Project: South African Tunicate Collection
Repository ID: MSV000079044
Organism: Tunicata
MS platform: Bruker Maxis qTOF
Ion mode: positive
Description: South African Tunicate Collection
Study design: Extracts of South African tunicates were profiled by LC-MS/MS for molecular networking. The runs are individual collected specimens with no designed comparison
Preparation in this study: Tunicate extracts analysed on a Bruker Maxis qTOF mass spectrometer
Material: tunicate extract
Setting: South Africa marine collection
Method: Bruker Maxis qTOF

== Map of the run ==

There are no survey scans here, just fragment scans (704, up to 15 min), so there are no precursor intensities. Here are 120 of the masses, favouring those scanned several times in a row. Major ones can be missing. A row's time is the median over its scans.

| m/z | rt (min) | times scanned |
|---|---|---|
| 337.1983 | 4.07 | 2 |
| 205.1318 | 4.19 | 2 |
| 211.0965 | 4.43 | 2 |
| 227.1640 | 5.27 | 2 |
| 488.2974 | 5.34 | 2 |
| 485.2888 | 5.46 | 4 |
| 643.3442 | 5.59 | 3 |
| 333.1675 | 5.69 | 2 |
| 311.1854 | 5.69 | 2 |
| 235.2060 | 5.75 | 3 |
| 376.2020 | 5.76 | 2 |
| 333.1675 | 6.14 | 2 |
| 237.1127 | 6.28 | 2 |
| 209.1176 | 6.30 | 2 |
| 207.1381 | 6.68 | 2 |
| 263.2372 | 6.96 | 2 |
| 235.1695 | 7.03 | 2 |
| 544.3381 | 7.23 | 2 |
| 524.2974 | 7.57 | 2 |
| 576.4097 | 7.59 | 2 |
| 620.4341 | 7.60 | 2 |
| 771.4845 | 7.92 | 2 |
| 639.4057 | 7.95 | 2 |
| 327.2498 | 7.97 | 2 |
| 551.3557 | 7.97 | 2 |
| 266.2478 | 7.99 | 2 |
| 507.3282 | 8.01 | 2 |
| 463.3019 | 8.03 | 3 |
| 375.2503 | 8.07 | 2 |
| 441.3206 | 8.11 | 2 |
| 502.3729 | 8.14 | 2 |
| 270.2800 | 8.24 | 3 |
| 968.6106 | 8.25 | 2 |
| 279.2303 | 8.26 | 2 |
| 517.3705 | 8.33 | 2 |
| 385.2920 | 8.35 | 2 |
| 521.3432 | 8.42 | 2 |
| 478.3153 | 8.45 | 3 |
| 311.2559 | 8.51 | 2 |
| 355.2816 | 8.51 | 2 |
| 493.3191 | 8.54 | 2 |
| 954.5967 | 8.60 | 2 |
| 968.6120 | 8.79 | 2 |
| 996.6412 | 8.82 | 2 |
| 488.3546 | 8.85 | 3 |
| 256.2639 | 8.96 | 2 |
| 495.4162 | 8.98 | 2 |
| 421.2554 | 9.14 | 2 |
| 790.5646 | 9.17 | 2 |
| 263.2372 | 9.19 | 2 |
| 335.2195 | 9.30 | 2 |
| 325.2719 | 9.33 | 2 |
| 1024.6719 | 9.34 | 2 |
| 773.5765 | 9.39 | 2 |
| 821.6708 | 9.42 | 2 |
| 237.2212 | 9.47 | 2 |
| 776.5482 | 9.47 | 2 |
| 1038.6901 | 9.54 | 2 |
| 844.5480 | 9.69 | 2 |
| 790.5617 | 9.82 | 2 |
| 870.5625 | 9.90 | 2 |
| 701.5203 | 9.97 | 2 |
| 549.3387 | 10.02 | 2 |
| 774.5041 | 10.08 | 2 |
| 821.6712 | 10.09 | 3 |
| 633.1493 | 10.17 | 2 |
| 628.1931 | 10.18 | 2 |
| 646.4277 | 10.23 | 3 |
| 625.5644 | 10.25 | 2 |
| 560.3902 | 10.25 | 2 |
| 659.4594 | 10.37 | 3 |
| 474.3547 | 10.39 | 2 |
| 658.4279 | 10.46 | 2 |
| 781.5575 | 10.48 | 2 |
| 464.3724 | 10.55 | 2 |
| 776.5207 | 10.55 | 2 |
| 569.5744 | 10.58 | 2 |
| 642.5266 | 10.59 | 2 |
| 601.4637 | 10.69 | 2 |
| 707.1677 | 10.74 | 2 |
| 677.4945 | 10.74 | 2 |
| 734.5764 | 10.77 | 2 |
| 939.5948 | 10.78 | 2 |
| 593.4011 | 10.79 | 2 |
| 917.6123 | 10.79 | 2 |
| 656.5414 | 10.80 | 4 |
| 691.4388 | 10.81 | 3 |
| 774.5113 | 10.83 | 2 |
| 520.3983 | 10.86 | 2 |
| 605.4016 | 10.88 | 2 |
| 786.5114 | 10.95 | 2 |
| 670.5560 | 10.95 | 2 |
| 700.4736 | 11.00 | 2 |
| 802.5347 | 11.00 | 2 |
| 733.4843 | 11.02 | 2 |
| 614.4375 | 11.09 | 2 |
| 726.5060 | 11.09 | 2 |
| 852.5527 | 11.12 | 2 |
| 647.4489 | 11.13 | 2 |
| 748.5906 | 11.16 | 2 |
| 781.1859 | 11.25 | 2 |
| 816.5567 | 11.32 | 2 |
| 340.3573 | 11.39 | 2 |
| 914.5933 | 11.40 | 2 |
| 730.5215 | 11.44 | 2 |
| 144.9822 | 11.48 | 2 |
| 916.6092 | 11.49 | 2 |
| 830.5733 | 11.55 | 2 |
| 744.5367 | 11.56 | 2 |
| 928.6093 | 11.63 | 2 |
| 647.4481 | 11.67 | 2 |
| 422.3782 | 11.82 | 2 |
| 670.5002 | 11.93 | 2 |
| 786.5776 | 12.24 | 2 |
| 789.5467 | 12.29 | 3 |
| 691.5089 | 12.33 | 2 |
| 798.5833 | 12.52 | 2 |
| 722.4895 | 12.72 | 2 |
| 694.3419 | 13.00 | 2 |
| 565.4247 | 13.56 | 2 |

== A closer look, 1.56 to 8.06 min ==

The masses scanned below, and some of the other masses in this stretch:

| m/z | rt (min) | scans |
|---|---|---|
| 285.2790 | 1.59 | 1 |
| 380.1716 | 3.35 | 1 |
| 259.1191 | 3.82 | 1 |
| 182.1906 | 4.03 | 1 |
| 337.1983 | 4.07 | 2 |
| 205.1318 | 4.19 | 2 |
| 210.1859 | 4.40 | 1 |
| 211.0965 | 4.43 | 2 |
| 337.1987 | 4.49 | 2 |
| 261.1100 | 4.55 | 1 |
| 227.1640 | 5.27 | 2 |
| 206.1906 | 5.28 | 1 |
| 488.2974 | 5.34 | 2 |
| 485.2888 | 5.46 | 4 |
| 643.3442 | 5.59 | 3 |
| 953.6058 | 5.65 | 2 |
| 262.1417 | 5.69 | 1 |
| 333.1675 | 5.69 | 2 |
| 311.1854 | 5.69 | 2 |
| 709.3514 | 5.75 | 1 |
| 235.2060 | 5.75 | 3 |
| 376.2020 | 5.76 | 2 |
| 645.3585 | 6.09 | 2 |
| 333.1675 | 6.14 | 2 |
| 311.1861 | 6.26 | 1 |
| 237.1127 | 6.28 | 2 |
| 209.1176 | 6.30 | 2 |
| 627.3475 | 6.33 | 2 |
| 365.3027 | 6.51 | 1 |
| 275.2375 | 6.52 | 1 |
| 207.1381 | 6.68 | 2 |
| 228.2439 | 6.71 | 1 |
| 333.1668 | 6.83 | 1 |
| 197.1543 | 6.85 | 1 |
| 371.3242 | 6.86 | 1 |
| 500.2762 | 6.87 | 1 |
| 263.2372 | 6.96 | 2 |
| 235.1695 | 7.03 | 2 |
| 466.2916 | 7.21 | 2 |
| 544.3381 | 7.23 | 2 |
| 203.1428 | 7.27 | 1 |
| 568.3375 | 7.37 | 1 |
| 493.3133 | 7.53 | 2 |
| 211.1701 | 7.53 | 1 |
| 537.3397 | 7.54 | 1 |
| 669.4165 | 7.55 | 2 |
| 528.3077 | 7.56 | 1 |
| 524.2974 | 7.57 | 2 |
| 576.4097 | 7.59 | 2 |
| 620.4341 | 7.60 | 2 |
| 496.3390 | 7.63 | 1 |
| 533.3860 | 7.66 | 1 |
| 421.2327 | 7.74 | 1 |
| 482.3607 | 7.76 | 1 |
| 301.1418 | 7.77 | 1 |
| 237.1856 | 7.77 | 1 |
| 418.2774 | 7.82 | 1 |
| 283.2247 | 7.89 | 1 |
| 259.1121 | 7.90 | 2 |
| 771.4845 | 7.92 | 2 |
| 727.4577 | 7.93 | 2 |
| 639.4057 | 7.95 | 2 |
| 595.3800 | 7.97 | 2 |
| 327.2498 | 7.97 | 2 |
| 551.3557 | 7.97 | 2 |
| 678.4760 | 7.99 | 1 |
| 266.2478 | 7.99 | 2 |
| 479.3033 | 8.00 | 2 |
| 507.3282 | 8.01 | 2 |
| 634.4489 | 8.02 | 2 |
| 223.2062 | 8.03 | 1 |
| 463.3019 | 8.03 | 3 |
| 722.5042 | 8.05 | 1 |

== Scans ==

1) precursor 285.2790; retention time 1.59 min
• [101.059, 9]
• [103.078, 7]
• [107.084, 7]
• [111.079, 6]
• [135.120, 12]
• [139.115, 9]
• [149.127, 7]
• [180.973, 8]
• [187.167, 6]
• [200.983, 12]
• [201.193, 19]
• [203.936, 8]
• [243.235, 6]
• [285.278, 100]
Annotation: Best ion formula, uncertain: C18H37O2+. This spectrum alone may not be enough to confirm it.

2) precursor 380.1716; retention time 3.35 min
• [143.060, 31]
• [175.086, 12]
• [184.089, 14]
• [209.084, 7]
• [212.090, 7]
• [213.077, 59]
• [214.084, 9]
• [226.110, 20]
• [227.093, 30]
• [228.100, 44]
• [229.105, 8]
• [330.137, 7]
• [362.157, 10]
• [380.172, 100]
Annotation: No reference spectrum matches. Formula candidates: C20H22N5O3+ 0.36. Low-mass fragments fit 143.060 C9H7N2+.

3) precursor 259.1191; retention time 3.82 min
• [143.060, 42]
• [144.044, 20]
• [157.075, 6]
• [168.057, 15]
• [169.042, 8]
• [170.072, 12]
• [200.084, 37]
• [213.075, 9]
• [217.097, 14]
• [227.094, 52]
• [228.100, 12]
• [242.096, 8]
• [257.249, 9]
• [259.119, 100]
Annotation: Best ion formula, uncertain: C13H15N4O2+. (p = 0.60).
Fragment ions: m/z 143.060 C9H7N2+ (loss of C4H8N2O2); m/z 144.044 C9H6NO+ (loss of C4H9N3O); m/z 168.057 C10H6N3+ (loss of C3H9NO2); m/z 170.072 C10H8N3+ (loss of C3H7NO2); m/z 217.097 C12H13N2O2+ (loss of CH2N2); m/z 227.094 C12H11N4O+ (loss of CH4O); m/z 259.119 precursor

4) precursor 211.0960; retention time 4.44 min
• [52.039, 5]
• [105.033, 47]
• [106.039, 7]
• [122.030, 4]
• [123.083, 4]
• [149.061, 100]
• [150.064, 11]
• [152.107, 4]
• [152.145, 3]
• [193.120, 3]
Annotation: Best ion formula, uncertain: C11H15O4+. This spectrum alone may not be enough to confirm it. (p = 0.57).
Structure candidates for C11H14O4 [M+H]+, most likely first: 2-(2-Hydroxyethoxy)ethyl benzoate, O=C(OCCOCCO)c1ccccc1 0.30; not listed 0.70
Fragment ions: m/z 105.033 C7H5O+ (loss of C4H10O3); m/z 149.061 C9H9O2+ (loss of C2H6O2)

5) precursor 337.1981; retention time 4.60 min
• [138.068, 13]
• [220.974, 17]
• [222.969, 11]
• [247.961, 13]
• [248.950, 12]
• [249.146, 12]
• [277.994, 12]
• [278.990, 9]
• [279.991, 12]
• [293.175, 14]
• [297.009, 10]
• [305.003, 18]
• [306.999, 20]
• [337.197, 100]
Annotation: Best ion formula, uncertain: C15H25N6O3+.

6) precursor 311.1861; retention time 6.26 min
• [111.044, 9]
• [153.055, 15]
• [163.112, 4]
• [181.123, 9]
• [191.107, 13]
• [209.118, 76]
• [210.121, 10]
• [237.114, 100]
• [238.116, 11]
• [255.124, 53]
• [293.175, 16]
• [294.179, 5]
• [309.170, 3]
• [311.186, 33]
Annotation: Best ion formula, uncertain: C17H27O5+. (p = 0.83).
Fragment ions: m/z 111.044 C6H7O2+; m/z 153.055 C8H9O3+ (loss of C9H18O2); m/z 181.123 C11H17O2+ (loss of C6H10O3); m/z 191.107 C12H15O2+ (loss of C5H12O3); m/z 209.118 C12H17O3+ (loss of C5H10O2); m/z 237.114 C13H17O4+ (loss of C4H10O); m/z 255.124 C13H19O5+ (loss of C4H8); m/z 293.175 C17H25O4+ (loss of H2O); m/z 311.186 precursor

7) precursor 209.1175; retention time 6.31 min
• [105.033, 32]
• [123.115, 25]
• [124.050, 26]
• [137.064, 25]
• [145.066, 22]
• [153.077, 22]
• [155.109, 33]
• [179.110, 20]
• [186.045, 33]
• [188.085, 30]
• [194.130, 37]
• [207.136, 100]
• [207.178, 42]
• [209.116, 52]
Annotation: Best ion formula, uncertain: C12H17O3+.

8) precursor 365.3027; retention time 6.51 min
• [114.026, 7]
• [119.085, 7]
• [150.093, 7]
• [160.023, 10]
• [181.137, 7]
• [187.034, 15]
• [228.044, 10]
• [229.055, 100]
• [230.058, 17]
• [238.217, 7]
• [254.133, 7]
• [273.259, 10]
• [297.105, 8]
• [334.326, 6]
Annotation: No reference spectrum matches. No confident formula. Low-mass fragments fit 150.093 C9H12NO+, 119.085 C9H11+.

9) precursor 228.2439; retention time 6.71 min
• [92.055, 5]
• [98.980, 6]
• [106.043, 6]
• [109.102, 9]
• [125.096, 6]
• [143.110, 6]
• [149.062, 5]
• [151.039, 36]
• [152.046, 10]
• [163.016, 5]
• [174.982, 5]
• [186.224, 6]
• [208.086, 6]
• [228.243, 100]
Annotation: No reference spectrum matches. No confident formula.

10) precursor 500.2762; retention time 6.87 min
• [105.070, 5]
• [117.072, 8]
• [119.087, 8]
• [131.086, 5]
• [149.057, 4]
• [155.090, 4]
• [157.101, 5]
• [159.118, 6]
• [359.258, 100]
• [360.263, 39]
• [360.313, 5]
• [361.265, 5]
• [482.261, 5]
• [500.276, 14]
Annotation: lysophosphatidylethanolamine; LPE 20:5; C25H42NO7P; [M+H]+. The chain is known only by its carbons and double bonds.
Fragment ions: m/z 105.070 C8H9+; m/z 131.086 C10H11+; m/z 157.101 C12H13+; m/z 159.118 C12H15+; m/z 359.258 C23H35O3+ (loss of C2H8NO4P); m/z 500.276 precursor

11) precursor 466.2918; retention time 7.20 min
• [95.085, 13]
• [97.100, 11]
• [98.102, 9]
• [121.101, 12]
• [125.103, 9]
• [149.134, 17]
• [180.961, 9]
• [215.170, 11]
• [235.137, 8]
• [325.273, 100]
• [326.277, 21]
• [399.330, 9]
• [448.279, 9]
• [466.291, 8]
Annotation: Ion formula C22H45NO7P+; adduct and structure open. (p = 0.99). Class: Glycerophospholipids.
Fragment ions: m/z 95.085 C7H11+; m/z 121.101 C9H13+; m/z 149.134 C11H17+; m/z 325.273 C20H37O3+ (loss of C2H8NO4P); m/z 466.291 precursor

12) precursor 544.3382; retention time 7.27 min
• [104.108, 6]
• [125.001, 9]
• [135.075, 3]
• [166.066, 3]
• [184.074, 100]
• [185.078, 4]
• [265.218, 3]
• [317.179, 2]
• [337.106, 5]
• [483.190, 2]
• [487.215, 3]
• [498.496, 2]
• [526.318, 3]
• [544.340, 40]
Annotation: Level 3: LPC 20:4 | C28H50NO7P | [M+H]+. The chain is known only by its carbons and double bonds.
Fragment ions: m/z 104.108 C5H14NO+; m/z 125.001 C2H6O4P+; m/z 184.074 C5H15NO4P+; m/z 544.340 precursor

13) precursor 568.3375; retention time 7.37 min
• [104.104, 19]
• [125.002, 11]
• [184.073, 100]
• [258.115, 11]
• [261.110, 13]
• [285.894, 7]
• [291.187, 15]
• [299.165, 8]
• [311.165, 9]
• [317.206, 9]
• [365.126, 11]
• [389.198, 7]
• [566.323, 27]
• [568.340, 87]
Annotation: Best ion formula, uncertain: C30H51NO7P+. (p = 0.54). Class: Glycerophospholipids.
Fragment ions: m/z 184.073 C5H15NO4P+; m/z 258.115 C15H16NO3+; m/z 261.110 C8H22O7P+; m/z 311.165 C20H23O3+; m/z 568.340 precursor

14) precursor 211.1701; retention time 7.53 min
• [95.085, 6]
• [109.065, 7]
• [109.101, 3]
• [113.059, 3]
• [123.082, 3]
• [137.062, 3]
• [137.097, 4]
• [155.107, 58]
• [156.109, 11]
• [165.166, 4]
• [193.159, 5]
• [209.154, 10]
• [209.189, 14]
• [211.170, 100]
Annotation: Ion C13H23O2+, likely [M+H]+ of C13H22O2; structure open. (p = 0.85).
Fragment ions: m/z 95.085 C7H11+ (loss of C6H12O2); m/z 109.065 C7H9O+ (loss of C6H14O); m/z 109.101 C8H13+ (loss of C5H10O2); m/z 113.059 C6H9O2+ (loss of C7H14); m/z 123.082 C8H11O+ (loss of C5H12O); m/z 137.097 C9H13O+ (loss of C4H10O); m/z 155.107 C9H15O2+ (loss of C4H8); m/z 193.159 C13H21O+ (loss of H2O); m/z 211.170 precursor

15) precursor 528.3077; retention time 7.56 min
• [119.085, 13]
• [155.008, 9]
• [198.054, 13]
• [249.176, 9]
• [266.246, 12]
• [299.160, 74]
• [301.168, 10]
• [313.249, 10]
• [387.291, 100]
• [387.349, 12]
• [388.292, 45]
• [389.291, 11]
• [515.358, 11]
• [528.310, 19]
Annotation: LPE 22:5, C27H46NO7P, [M+H]+; lysophosphatidylethanolamine by its class-specific fragments.
Fragment ions: m/z 119.085 C9H11+; m/z 299.160 C12H28O6P+; m/z 387.291 C25H39O3+ (loss of C2H8NO4P); m/z 528.310 precursor

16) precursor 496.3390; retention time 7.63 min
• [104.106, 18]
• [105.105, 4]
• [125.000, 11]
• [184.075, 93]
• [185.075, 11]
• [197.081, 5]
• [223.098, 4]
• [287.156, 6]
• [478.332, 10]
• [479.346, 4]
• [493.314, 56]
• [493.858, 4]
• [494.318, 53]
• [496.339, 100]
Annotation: Fragments are those of a lysophosphatidylcholine. Mass fits LPC 16:0, C24H50NO7P, as [M+H]+. Branching and the place of the chain on the backbone are not determined.
Fragment ions: m/z 104.106 C5H14NO+; m/z 125.000 C2H6O4P+; m/z 197.081 C10H13O4+; m/z 478.332 C24H49NO6P+ (loss of H2O); m/z 496.339 precursor

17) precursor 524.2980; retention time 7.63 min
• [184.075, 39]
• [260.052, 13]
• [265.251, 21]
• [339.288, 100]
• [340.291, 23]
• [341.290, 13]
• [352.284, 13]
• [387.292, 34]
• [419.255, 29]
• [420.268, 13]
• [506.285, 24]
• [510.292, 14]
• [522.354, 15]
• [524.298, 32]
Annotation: Ion C24H47NO9P+, likely [M+H]+ of C24H46NO9P; structure open. (p = 0.98). Class: Glycerophospholipids.
Fragment ions: m/z 260.052 C6H15NO8P+; m/z 339.288 C21H39O3+ (loss of C3H8NO6P); m/z 352.284 C21H38NO3+ (loss of C3H9O6P); m/z 419.255 C21H40O6P+ (loss of C3H7NO3); m/z 506.285 C24H45NO8P+ (loss of H2O); m/z 524.298 precursor

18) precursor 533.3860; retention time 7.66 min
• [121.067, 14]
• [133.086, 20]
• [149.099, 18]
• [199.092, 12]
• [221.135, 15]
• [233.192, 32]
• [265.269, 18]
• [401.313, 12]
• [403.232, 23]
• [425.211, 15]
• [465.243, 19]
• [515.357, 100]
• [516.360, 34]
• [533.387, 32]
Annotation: Tentatively CC(C)(C)CC(C)(C)c1ccc(OCCOCCOCCOCCOCCOCCOCCO)cc1 (C28H50O8, [M+NH4]+). (p = 0.69) Class: Benzene and substituted derivatives. The selected precursor is its M+1 isotope peak.

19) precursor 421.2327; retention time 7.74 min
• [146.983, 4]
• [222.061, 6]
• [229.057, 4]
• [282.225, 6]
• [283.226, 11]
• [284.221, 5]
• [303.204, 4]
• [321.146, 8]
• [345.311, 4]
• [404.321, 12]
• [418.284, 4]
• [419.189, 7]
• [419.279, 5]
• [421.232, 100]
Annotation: Best ion formula, uncertain: C18H39NaO7P+.

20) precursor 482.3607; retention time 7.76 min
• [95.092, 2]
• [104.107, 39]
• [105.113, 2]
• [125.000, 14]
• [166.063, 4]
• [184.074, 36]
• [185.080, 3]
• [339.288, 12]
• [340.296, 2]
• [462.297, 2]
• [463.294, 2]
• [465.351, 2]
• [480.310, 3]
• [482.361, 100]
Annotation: Probably LPC O-16:0, C24H52NO6P, as [M+H]+. (p = 0.72).
Fragment ions: m/z 104.107 C5H14NO+; m/z 125.000 C2H6O4P+; m/z 166.063 C5H13NO3P+; m/z 184.074 C5H15NO4P+; m/z 339.288 C21H39O3+; m/z 482.361 precursor

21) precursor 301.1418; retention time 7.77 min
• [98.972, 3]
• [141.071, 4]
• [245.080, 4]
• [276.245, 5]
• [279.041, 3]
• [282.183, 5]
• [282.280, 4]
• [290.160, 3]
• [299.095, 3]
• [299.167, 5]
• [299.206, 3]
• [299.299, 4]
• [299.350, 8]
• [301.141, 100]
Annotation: Best ion formula, uncertain: C16H22NaO4+. A better scan would help confirm this.

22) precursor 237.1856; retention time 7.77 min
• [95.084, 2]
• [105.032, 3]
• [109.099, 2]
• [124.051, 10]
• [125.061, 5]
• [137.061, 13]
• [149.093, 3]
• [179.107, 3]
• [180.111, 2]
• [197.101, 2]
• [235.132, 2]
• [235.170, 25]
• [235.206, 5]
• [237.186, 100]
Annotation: Ion C15H25O2+, likely [M+H]+ of C15H24O2; structure open. (p = 0.74).
Structure candidates for C15H24O2 [M+H]+, most likely first: CCCCCCCCCc1cc(=O)cc(C)o1 (in silico) 0.05; 4-methyl-6-nonylpyran-2-one, CCCCCCCCCc1cc(C)cc(=O)o1 0.05; not listed 0.90
Fragment ions: m/z 105.032 C7H5O+; m/z 125.061 C7H9O2+ (loss of C8H16); m/z 137.061 C8H9O2+ (loss of C7H16); m/z 179.107 C11H15O2+ (loss of C4H10); m/z 237.186 precursor

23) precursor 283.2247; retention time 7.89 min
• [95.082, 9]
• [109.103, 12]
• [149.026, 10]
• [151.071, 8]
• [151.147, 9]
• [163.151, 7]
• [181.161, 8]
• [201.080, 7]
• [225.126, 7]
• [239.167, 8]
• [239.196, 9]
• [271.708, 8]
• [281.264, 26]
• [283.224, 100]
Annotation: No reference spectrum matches. No confident formula.

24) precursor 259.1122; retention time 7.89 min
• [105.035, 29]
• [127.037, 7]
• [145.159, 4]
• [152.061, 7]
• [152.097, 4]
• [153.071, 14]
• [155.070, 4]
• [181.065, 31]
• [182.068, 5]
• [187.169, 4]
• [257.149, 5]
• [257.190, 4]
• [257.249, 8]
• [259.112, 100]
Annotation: Ion C19H15O+, likely [M+H]+ of C19H14O; structure open. (p = 0.90). Class: Benzene and substituted derivatives.
Structure candidates for C19H14O [M+H]+, most likely first: O=C(c1ccccc1)c1ccc(-c2ccccc2)cc1 0.42; O=C(c1ccccc1)c1ccc2c3c(cccc13)CC2 0.03; not listed 0.55
Fragment ions: m/z 105.035 C7H5O+ (loss of C12H10); m/z 153.071 C12H9+ (loss of C7H6O); m/z 181.065 C13H9O+ (loss of C6H6); m/z 259.112 precursor

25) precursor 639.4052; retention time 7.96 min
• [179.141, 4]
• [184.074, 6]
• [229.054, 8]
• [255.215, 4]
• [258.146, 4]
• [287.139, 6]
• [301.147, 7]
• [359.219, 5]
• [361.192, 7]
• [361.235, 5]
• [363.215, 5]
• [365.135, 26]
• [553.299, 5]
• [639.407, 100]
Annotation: Best ion formula, uncertain: C33H60NaO10+. This ion alone may not settle the call.

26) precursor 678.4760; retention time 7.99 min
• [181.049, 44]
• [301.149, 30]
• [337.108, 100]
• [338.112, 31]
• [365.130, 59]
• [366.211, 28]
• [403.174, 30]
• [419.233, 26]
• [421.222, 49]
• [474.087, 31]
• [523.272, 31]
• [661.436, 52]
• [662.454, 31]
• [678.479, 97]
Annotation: Best ion formula, uncertain: C35H68NO11+. A better scan would help confirm this.

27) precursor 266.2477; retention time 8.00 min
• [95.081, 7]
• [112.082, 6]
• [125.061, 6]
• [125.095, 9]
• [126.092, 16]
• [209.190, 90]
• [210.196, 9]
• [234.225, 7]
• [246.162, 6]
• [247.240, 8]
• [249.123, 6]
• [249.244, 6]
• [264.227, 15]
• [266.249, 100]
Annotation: Ion formula C17H32NO+; adduct and structure open. (p = 0.92).
Fragment ions: m/z 125.095 C8H13O+ (loss of C9H19N); m/z 126.092 C7H12NO+ (loss of C10H20); m/z 209.190 C14H25O+ (loss of C3H7N); m/z 266.249 precursor

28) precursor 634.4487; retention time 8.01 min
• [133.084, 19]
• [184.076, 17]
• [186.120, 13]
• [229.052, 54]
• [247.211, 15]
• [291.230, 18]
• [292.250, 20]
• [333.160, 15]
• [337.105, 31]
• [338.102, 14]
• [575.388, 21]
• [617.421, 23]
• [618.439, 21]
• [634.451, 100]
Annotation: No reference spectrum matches. No confident formula. Precursor loses NH3 to 617.421.

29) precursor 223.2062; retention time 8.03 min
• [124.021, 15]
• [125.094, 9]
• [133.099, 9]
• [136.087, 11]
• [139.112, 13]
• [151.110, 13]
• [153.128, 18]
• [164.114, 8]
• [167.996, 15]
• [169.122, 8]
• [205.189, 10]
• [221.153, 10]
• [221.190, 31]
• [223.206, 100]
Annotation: Best ion formula, uncertain: C15H27O+.

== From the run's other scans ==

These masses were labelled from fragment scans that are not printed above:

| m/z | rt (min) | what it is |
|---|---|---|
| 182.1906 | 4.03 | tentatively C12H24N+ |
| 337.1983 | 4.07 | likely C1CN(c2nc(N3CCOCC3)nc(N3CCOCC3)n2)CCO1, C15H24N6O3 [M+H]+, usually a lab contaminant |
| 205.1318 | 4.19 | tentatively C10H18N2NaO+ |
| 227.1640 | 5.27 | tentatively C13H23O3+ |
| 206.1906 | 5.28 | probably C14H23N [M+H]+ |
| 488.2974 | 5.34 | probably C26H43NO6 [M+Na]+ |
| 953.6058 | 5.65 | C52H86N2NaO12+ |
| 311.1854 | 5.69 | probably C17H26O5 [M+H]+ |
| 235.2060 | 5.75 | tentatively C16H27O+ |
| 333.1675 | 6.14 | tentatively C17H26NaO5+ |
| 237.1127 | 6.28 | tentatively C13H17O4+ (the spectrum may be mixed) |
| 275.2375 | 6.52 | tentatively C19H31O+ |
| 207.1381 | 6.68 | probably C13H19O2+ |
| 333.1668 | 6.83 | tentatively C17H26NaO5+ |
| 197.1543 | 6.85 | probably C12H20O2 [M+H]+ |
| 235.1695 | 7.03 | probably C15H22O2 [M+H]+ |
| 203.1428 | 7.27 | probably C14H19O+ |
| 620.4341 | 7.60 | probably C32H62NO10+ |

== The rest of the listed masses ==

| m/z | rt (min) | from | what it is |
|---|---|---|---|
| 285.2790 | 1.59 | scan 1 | tentatively C18H37O2+ |
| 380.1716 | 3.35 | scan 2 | no label |
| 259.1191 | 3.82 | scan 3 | tentatively C13H15N4O2+ |
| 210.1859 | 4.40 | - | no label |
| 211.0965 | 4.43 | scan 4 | tentatively C11H15O4+ |
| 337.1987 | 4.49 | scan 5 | tentatively C15H25N6O3+ |
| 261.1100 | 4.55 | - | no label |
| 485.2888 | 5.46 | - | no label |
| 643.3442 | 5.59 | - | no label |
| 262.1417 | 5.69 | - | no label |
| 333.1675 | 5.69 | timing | probably [M+Na]+ of the molecule that gives 311.1854 (C17H26O5) |
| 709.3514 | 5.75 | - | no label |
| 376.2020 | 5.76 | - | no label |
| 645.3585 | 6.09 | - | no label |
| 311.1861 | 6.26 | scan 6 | tentatively C17H27O5+ |
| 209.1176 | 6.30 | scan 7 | tentatively C12H17O3+ |
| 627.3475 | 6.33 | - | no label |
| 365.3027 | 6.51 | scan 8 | no label |
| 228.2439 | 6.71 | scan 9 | no label |
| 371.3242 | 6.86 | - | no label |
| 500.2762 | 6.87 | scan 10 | LPE 20:5, C25H42NO7P [M+H]+ |
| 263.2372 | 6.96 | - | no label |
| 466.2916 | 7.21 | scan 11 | C22H45NO7P+ |
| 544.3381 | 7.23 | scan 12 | LPC 20:4, C28H50NO7P [M+H]+ |
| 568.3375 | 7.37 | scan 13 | tentatively C30H51NO7P+ |
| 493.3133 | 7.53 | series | probably an ethoxylated polymer, in a series with steps of C2H4O |
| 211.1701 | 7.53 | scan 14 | probably C13H22O2 [M+H]+ |
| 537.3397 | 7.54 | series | probably an ethoxylated polymer, in a series with steps of C2H4O |
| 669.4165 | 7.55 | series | probably an ethoxylated polymer, in a series with steps of C2H4O |
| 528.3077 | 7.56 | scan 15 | LPE 22:5, C27H46NO7P [M+H]+ |
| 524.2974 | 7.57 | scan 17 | probably C24H46NO9P [M+H]+ |
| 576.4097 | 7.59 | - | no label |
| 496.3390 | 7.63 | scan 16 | LPC 16:0, C24H50NO7P [M+H]+ |
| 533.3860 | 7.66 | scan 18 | perhaps an isotope peak of C28H54NO8+ |
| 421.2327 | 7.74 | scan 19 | tentatively C18H39NaO7P+ |
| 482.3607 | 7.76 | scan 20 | likely LPC O-16:0, C24H52NO6P [M+H]+ |
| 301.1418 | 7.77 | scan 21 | tentatively C16H22NaO4+ |
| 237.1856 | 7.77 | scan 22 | probably C15H24O2 [M+H]+ |
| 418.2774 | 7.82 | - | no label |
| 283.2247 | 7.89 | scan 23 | no label |
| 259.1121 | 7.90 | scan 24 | probably C19H14O [M+H]+ |
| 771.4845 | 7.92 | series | probably an ethoxylated polymer, in a series with steps of C2H4O |
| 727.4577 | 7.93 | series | probably an ethoxylated polymer, in a series with steps of C2H4O |
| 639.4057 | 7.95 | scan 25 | tentatively C33H60NaO10+, in a PEG-type series, so probably a contaminant |
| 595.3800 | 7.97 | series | probably an ethoxylated polymer, in a series with steps of C2H4O |
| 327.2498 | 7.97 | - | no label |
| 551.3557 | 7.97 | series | probably an ethoxylated polymer, in a series with steps of C2H4O |
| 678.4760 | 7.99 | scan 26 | tentatively C35H68NO11+, in a PEG-type series, so probably a contaminant |
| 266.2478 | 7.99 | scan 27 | C17H32NO+ |
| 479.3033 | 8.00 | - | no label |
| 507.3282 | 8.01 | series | probably an ethoxylated polymer, in a series with steps of C2H4O |
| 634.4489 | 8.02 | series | probably an ethoxylated polymer, in a series with steps of C2H4O |
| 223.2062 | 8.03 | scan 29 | tentatively C15H27O+ |
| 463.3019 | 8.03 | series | probably an ethoxylated polymer, in a series with steps of C2H4O |
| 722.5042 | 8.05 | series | probably an ethoxylated polymer, in a series with steps of C2H4O |

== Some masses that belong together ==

- At 5.69 min, 2 masses probably come from one molecule, C17H26O5: 311.1854 [M+H]+ and 333.1675 [M+Na]+.